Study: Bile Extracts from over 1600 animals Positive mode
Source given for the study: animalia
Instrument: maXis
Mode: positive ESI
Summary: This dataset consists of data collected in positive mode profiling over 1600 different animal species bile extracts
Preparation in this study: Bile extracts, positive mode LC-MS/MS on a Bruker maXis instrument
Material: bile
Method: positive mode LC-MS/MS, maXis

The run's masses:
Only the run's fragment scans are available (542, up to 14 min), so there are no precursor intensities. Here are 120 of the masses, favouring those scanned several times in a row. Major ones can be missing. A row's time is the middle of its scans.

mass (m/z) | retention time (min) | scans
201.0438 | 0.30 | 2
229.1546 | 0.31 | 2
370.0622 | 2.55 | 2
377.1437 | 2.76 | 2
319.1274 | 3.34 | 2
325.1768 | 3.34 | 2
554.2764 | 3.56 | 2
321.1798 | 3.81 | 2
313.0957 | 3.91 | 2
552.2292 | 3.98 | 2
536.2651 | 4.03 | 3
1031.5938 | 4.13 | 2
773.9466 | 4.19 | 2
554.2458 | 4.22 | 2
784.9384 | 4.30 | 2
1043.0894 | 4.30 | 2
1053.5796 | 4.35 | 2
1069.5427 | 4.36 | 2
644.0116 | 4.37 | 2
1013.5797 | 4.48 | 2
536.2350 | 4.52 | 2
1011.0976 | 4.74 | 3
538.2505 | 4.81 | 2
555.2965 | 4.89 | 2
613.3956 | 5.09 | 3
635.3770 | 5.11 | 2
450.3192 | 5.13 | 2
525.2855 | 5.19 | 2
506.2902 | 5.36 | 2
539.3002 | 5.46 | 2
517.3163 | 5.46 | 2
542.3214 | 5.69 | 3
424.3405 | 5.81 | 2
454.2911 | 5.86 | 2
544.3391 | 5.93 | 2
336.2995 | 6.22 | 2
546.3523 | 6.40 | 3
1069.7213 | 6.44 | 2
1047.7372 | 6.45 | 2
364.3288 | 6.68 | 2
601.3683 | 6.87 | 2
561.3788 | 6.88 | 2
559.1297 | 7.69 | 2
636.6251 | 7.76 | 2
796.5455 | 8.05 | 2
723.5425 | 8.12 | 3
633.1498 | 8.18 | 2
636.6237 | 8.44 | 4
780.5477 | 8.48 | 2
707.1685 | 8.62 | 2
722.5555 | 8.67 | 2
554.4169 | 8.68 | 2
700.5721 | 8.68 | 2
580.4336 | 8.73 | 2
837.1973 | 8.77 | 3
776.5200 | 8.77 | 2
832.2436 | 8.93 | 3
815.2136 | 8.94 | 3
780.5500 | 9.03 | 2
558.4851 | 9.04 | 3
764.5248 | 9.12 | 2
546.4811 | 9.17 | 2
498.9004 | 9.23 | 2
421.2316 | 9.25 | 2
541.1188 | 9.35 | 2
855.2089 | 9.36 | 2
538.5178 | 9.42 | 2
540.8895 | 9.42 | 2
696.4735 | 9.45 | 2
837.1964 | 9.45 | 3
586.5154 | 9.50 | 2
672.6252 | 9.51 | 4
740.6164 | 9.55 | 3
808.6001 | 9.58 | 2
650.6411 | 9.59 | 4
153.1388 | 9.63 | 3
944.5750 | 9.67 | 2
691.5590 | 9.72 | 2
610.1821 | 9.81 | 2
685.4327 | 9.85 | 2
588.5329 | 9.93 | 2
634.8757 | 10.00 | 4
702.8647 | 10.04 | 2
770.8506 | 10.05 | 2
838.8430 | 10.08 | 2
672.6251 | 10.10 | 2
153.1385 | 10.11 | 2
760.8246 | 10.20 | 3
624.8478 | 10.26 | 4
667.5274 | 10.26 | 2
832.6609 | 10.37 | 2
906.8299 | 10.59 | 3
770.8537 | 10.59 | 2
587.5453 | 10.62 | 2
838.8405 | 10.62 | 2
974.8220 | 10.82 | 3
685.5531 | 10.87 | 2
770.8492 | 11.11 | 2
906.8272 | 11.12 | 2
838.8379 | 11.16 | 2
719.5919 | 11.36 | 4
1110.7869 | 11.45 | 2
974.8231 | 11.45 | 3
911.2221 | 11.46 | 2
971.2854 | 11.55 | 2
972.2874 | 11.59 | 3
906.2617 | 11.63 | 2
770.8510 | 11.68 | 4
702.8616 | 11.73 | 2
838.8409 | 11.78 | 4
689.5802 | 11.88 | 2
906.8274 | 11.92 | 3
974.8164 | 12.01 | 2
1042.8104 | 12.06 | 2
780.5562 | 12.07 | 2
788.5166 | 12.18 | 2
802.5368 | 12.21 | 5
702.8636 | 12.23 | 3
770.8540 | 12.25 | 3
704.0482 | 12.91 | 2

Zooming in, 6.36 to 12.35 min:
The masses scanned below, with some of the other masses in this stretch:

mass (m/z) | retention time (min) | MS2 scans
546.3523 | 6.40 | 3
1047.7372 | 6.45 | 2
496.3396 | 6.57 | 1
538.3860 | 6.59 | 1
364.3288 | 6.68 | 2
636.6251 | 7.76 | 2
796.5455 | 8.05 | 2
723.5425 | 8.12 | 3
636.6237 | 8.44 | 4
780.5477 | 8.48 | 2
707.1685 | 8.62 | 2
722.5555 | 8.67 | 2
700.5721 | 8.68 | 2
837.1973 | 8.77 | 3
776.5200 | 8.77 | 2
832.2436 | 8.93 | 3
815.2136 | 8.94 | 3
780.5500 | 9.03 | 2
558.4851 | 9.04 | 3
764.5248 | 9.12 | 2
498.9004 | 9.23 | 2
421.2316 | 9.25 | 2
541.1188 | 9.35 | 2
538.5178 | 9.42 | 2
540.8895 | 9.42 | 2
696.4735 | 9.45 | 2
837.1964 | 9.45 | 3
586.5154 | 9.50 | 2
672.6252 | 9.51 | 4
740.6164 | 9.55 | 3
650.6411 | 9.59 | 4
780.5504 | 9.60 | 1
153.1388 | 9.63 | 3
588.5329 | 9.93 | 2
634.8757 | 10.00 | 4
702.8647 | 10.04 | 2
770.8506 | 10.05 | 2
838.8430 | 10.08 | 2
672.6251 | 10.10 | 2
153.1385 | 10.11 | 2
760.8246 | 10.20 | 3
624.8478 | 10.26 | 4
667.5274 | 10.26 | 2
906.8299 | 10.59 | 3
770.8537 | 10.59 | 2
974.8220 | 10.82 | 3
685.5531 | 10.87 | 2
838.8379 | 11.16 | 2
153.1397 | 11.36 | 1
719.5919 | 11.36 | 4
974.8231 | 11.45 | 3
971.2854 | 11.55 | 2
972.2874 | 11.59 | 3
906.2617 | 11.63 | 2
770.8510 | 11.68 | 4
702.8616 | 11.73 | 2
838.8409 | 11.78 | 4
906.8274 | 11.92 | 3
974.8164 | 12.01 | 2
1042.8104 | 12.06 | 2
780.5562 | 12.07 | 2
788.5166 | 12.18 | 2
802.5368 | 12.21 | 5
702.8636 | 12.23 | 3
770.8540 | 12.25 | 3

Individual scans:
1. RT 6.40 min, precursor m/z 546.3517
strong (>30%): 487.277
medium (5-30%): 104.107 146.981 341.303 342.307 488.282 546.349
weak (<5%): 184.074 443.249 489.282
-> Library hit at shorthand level: LPC 18:0 | C26H54NO7P | [M+Na]+.
Fragment ions: m/z 546.349 C26H54NNaO7P+ (precursor); m/z 487.277 C23H45NaO7P+ (loss of C3H9N); m/z 341.303 C21H41O3+; m/z 146.981 C2H5NaO4P+; m/z 104.107 C5H14NO+

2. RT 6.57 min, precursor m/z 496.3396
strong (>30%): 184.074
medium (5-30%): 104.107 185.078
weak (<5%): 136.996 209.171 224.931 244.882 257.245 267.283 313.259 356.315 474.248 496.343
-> Fragments are those of a lysophosphatidylcholine. Mass fits LPC 16:0, C24H50NO7P, as [M+H]+.
Fragment ions: m/z 496.343 C24H51NO7P+ (precursor); m/z 104.107 C5H14NO+

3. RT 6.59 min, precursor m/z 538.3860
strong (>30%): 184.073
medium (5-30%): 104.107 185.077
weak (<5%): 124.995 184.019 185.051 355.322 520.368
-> Lipid: LPC 19:0 (C27H56NO7P, [M+H]+). The spectrum gives chain length, not branching or attachment site.
Fragment ions: m/z 184.073 C5H15NO4P+; m/z 104.107 C5H14NO+

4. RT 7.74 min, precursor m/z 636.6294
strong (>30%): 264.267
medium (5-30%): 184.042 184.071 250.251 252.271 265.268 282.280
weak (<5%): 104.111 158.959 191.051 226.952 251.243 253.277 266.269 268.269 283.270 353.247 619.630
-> The fragments point to ceramide: Cer 18:1;O2/23:0, C41H81NO3, [M+H]+. Double-bond positions are not determined.
Fragment ions: m/z 282.280 C18H36NO+; m/z 264.267 C18H34N+

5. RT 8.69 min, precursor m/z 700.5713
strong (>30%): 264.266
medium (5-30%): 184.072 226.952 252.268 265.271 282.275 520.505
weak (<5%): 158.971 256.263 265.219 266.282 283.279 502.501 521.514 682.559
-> Lipid: HexCer 18:1;O2/16:0 (C40H77NO8, [M+H]+).
Fragment ions: m/z 520.505 C34H66NO2+ (loss of C6H12O6); m/z 264.266 C18H34N+; m/z 252.268 C17H34N+

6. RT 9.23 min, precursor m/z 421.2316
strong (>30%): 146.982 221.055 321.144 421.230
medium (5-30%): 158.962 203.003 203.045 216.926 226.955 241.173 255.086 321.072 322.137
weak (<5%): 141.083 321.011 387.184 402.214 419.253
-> C18H39NaO7P+; most likely C18H39O7P as [M+Na]+. No structure assigned. Likely class: Organic phosphoric acids and derivatives.
Ranked candidates for C18H39O7P [M+Na]+: Tri(butoxyethyl)phosphate, CCCCOCCOP(=O)(OCCOCCCC)OCCOCCCC, p=0.17; other, p=0.83
Fragment ions: m/z 421.230 C18H39NaO7P+ (precursor); m/z 321.144 C12H27NaO6P+ (loss of C6H12O); m/z 221.055 C6H15NaO5P+; m/z 146.982 C2H5NaO4P+

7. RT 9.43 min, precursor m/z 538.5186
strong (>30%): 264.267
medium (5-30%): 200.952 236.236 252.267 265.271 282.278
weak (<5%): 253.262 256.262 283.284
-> Cer 18:1;O2/16:0, C34H67NO3, [M+H]+; ceramide by its class-specific fragments. Double-bond positions are not determined.
Fragment ions: m/z 282.278 C18H36NO+; m/z 264.267 C18H34N+; m/z 256.262 C16H34NO+; m/z 252.267 C17H34N+; m/z 236.236 C16H30N+

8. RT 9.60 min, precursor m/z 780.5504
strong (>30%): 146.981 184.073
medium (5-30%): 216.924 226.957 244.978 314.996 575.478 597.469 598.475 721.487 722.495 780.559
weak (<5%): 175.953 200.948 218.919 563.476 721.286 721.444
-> C44H79NO8P+; most likely C44H78NO8P as [M+H]+. No structure assigned. Likely class: Glycerophospholipids.
Fragment ions: m/z 780.559 C44H79NO8P+ (precursor); m/z 575.478 C33H68O5P+; m/z 184.073 C5H15NO4P+

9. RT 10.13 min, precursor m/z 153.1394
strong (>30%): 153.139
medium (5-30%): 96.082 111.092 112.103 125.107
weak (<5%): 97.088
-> Composition C9H17N2+; not identified further.
Fragment ions: m/z 153.139 C9H17N2+ (precursor); m/z 125.107 C7H13N2+ (loss of C2H4); m/z 111.092 C6H11N2+ (loss of C3H6)

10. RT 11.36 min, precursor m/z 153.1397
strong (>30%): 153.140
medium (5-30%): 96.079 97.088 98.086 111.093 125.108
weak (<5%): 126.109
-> Composition C9H17N2+; not identified further.
Fragment ions: m/z 153.140 C9H17N2+ (precursor); m/z 125.108 C7H13N2+ (loss of C2H4); m/z 111.093 C6H11N2+ (loss of C3H6)

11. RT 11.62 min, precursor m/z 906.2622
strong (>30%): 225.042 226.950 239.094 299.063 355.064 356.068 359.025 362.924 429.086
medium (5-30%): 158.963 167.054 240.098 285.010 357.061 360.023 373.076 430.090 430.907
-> Likely siloxane background ion.

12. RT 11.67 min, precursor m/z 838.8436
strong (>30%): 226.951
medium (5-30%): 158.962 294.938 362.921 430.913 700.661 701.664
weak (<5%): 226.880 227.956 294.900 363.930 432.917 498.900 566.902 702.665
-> Likely salt cluster ion.

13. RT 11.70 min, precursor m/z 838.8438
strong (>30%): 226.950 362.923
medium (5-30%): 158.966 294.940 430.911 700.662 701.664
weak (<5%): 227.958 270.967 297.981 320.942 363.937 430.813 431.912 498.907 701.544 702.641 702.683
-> Likely salt cluster ion.

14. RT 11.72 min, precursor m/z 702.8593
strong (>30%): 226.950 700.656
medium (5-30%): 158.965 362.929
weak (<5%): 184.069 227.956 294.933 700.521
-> Likely salt cluster ion. A better scan would help confirm this.

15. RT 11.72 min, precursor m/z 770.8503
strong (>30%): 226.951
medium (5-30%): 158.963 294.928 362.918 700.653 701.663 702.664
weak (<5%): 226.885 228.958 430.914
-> Likely salt cluster ion.

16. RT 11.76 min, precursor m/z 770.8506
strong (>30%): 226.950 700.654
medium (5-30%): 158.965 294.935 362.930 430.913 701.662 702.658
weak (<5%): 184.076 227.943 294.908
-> Likely salt cluster ion.

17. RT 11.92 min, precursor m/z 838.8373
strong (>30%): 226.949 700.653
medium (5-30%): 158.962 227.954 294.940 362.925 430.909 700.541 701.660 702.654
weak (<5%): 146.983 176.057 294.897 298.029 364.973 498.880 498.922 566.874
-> Likely salt cluster ion.

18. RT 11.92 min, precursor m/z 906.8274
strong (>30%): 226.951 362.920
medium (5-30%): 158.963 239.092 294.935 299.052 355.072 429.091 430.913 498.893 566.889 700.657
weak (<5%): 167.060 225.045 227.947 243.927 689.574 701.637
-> Likely salt cluster ion.

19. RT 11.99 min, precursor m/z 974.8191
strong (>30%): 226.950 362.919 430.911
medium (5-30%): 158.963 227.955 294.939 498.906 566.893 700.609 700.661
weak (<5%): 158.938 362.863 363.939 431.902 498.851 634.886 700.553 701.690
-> Best ion formula, uncertain: C63H108NO6+. A better scan would help confirm this. Some main peaks are unassigned, so the spectrum may be mixed.

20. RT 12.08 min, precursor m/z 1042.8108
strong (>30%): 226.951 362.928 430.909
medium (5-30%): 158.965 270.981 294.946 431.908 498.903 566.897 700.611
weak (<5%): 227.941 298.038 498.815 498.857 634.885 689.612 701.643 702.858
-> Probably not a sample metabolite as such: salt cluster ion, C15H11O26F6Na14+.

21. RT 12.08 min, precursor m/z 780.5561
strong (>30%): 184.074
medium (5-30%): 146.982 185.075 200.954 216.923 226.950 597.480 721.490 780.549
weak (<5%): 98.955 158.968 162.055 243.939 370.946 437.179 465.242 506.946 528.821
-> Best ion formula, uncertain: C42H80NNaO8P+. Likely class: Glycerophospholipids.
Fragment ions: m/z 780.549 C42H80NNaO8P+ (precursor); m/z 200.954 C4H3NaO6P+; m/z 162.055 C9H8NO2+; m/z 146.982 C2H5NaO4P+

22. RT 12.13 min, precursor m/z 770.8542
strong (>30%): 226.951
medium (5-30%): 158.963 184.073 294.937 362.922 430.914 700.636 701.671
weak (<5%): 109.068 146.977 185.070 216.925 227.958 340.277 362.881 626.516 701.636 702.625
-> Likely salt cluster ion.

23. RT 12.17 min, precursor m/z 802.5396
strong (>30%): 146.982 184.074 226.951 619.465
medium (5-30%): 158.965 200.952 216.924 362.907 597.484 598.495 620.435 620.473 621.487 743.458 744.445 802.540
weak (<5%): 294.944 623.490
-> Likely the lipid PC 38:8 (C46H76NO8P, [M+H]+).
Fragment ions: m/z 802.540 C46H77NO8P+ (precursor); m/z 620.435 C40H61O3P+•; m/z 184.074 C5H15NO4P+

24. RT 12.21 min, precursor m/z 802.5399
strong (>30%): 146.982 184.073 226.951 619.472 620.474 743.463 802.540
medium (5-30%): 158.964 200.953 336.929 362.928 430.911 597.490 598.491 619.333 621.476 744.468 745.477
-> Best ion formula, uncertain: C46H77NO8P+.
Fragment ions: m/z 802.540 C46H77NO8P+ (precursor); m/z 745.477 C43H70O8P+ (loss of C3H7N); m/z 743.463 C43H68O8P+ (loss of C3H9N); m/z 184.073 C5H15NO4P+

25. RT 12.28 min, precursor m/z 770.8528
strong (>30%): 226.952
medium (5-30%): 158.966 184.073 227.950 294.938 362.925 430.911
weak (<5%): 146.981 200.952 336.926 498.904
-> Likely salt cluster ion. A better scan would help confirm this.

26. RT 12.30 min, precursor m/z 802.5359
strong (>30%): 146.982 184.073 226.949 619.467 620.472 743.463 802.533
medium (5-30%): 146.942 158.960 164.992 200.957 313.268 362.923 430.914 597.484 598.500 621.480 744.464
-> Likely the lipid PC 38:8 (C46H76NO8P, [M+H]+).
Fragment ions: m/z 802.533 C46H77NO8P+ (precursor); m/z 744.464 C42H67NO8P+ (loss of C4H10); m/z 743.463 C43H68O8P+ (loss of C3H9N); m/z 184.073 C5H15NO4P+

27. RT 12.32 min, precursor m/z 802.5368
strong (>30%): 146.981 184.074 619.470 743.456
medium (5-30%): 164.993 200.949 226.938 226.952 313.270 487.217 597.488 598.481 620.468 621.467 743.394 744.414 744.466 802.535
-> C44H78NNaO8P+; most likely C44H78NO8P as [M+Na]+. No structure assigned. Likely class: Glycerophospholipids.
Fragment ions: m/z 802.535 C44H78NNaO8P+ (precursor); m/z 744.466 C41H70NaO8P+•; m/z 164.993 C2H7NaO5P+; m/z 146.981 C2H5NaO4P+

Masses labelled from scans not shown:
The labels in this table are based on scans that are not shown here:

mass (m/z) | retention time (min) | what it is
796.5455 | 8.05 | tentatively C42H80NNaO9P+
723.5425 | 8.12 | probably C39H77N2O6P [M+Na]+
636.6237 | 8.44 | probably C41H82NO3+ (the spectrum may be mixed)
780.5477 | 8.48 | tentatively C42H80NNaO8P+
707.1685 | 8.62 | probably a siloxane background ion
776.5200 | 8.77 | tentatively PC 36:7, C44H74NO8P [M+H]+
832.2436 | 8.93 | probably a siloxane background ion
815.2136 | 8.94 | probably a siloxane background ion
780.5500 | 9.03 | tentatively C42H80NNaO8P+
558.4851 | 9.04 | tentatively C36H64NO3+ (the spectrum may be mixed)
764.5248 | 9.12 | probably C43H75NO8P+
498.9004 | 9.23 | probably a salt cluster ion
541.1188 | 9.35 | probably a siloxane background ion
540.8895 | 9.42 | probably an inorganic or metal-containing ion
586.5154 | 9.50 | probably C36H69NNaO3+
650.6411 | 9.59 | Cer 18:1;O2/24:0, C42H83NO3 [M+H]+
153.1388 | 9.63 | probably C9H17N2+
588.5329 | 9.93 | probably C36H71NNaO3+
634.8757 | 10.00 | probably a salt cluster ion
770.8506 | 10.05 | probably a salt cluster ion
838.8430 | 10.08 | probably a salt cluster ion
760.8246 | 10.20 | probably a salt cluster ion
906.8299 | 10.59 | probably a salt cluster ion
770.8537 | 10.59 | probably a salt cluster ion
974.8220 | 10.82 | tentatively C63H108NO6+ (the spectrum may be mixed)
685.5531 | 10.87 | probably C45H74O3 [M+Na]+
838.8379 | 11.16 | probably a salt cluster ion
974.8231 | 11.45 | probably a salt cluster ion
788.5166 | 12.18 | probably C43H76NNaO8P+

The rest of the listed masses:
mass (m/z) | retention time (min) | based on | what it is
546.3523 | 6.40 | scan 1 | putatively LPC 18:0, C26H54NO7P [M+Na]+
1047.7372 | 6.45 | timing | probably [2M+H]+ of the molecule that gives 546.3523 (putatively LPC 18:0)
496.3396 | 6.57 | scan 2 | LPC 16:0, C24H50NO7P [M+H]+
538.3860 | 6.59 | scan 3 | LPC 19:0, C27H56NO7P [M+H]+
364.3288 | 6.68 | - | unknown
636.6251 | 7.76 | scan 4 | Cer 18:1;O2/23:0, C41H81NO3 [M+H]+
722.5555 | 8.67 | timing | probably [M+Na]+ of the molecule that gives 700.5721 (HexCer 18:1;O2/16:0)
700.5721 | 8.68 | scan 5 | HexCer 18:1;O2/16:0, C40H77NO8 [M+H]+
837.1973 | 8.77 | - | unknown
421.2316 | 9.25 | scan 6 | probably C18H39O7P [M+Na]+
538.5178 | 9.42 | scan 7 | Cer 18:1;O2/16:0, C34H67NO3 [M+H]+
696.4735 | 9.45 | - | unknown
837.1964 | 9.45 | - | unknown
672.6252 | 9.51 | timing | probably [M+Na]+ of the molecule that gives 650.6411 (Cer 18:1;O2/24:0)
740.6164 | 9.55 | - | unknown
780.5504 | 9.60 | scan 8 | probably C44H78NO8P [M+H]+
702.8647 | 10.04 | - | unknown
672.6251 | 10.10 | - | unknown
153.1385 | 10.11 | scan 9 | C9H17N2+
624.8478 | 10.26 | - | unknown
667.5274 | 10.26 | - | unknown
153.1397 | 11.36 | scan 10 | C9H17N2+
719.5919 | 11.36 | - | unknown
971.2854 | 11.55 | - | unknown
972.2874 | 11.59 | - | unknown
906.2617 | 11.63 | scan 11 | probably a siloxane background ion
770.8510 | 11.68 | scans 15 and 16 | probably a salt cluster ion
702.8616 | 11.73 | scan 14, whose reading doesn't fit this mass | unknown
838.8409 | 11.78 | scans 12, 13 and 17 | probably a salt cluster ion
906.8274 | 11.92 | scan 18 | probably a salt cluster ion
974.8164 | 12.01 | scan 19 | tentatively C63H108NO6+ (the spectrum may be mixed)
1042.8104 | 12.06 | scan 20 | probably a salt cluster ion
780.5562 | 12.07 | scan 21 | tentatively C42H80NNaO8P+
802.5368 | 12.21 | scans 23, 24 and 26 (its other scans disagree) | likely PC 38:8, C46H76NO8P [M+H]+
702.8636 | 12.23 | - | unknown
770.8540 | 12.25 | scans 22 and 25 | probably a salt cluster ion

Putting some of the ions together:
- At 6.40 min, 2 masses probably come from one molecule, putatively LPC 18:0 (C26H54NO7P): 546.3523 [M+Na]+ and 1047.7372 [2M+H]+.
- At 8.68 min, 2 masses probably come from one molecule, HexCer 18:1;O2/16:0 (C40H77NO8): 700.5721 [M+H]+ and 722.5555 [M+Na]+.
- At 9.59 min, 2 masses probably come from one molecule, Cer 18:1;O2/24:0 (C42H83NO3): 650.6411 [M+H]+ and 672.6252 [M+Na]+.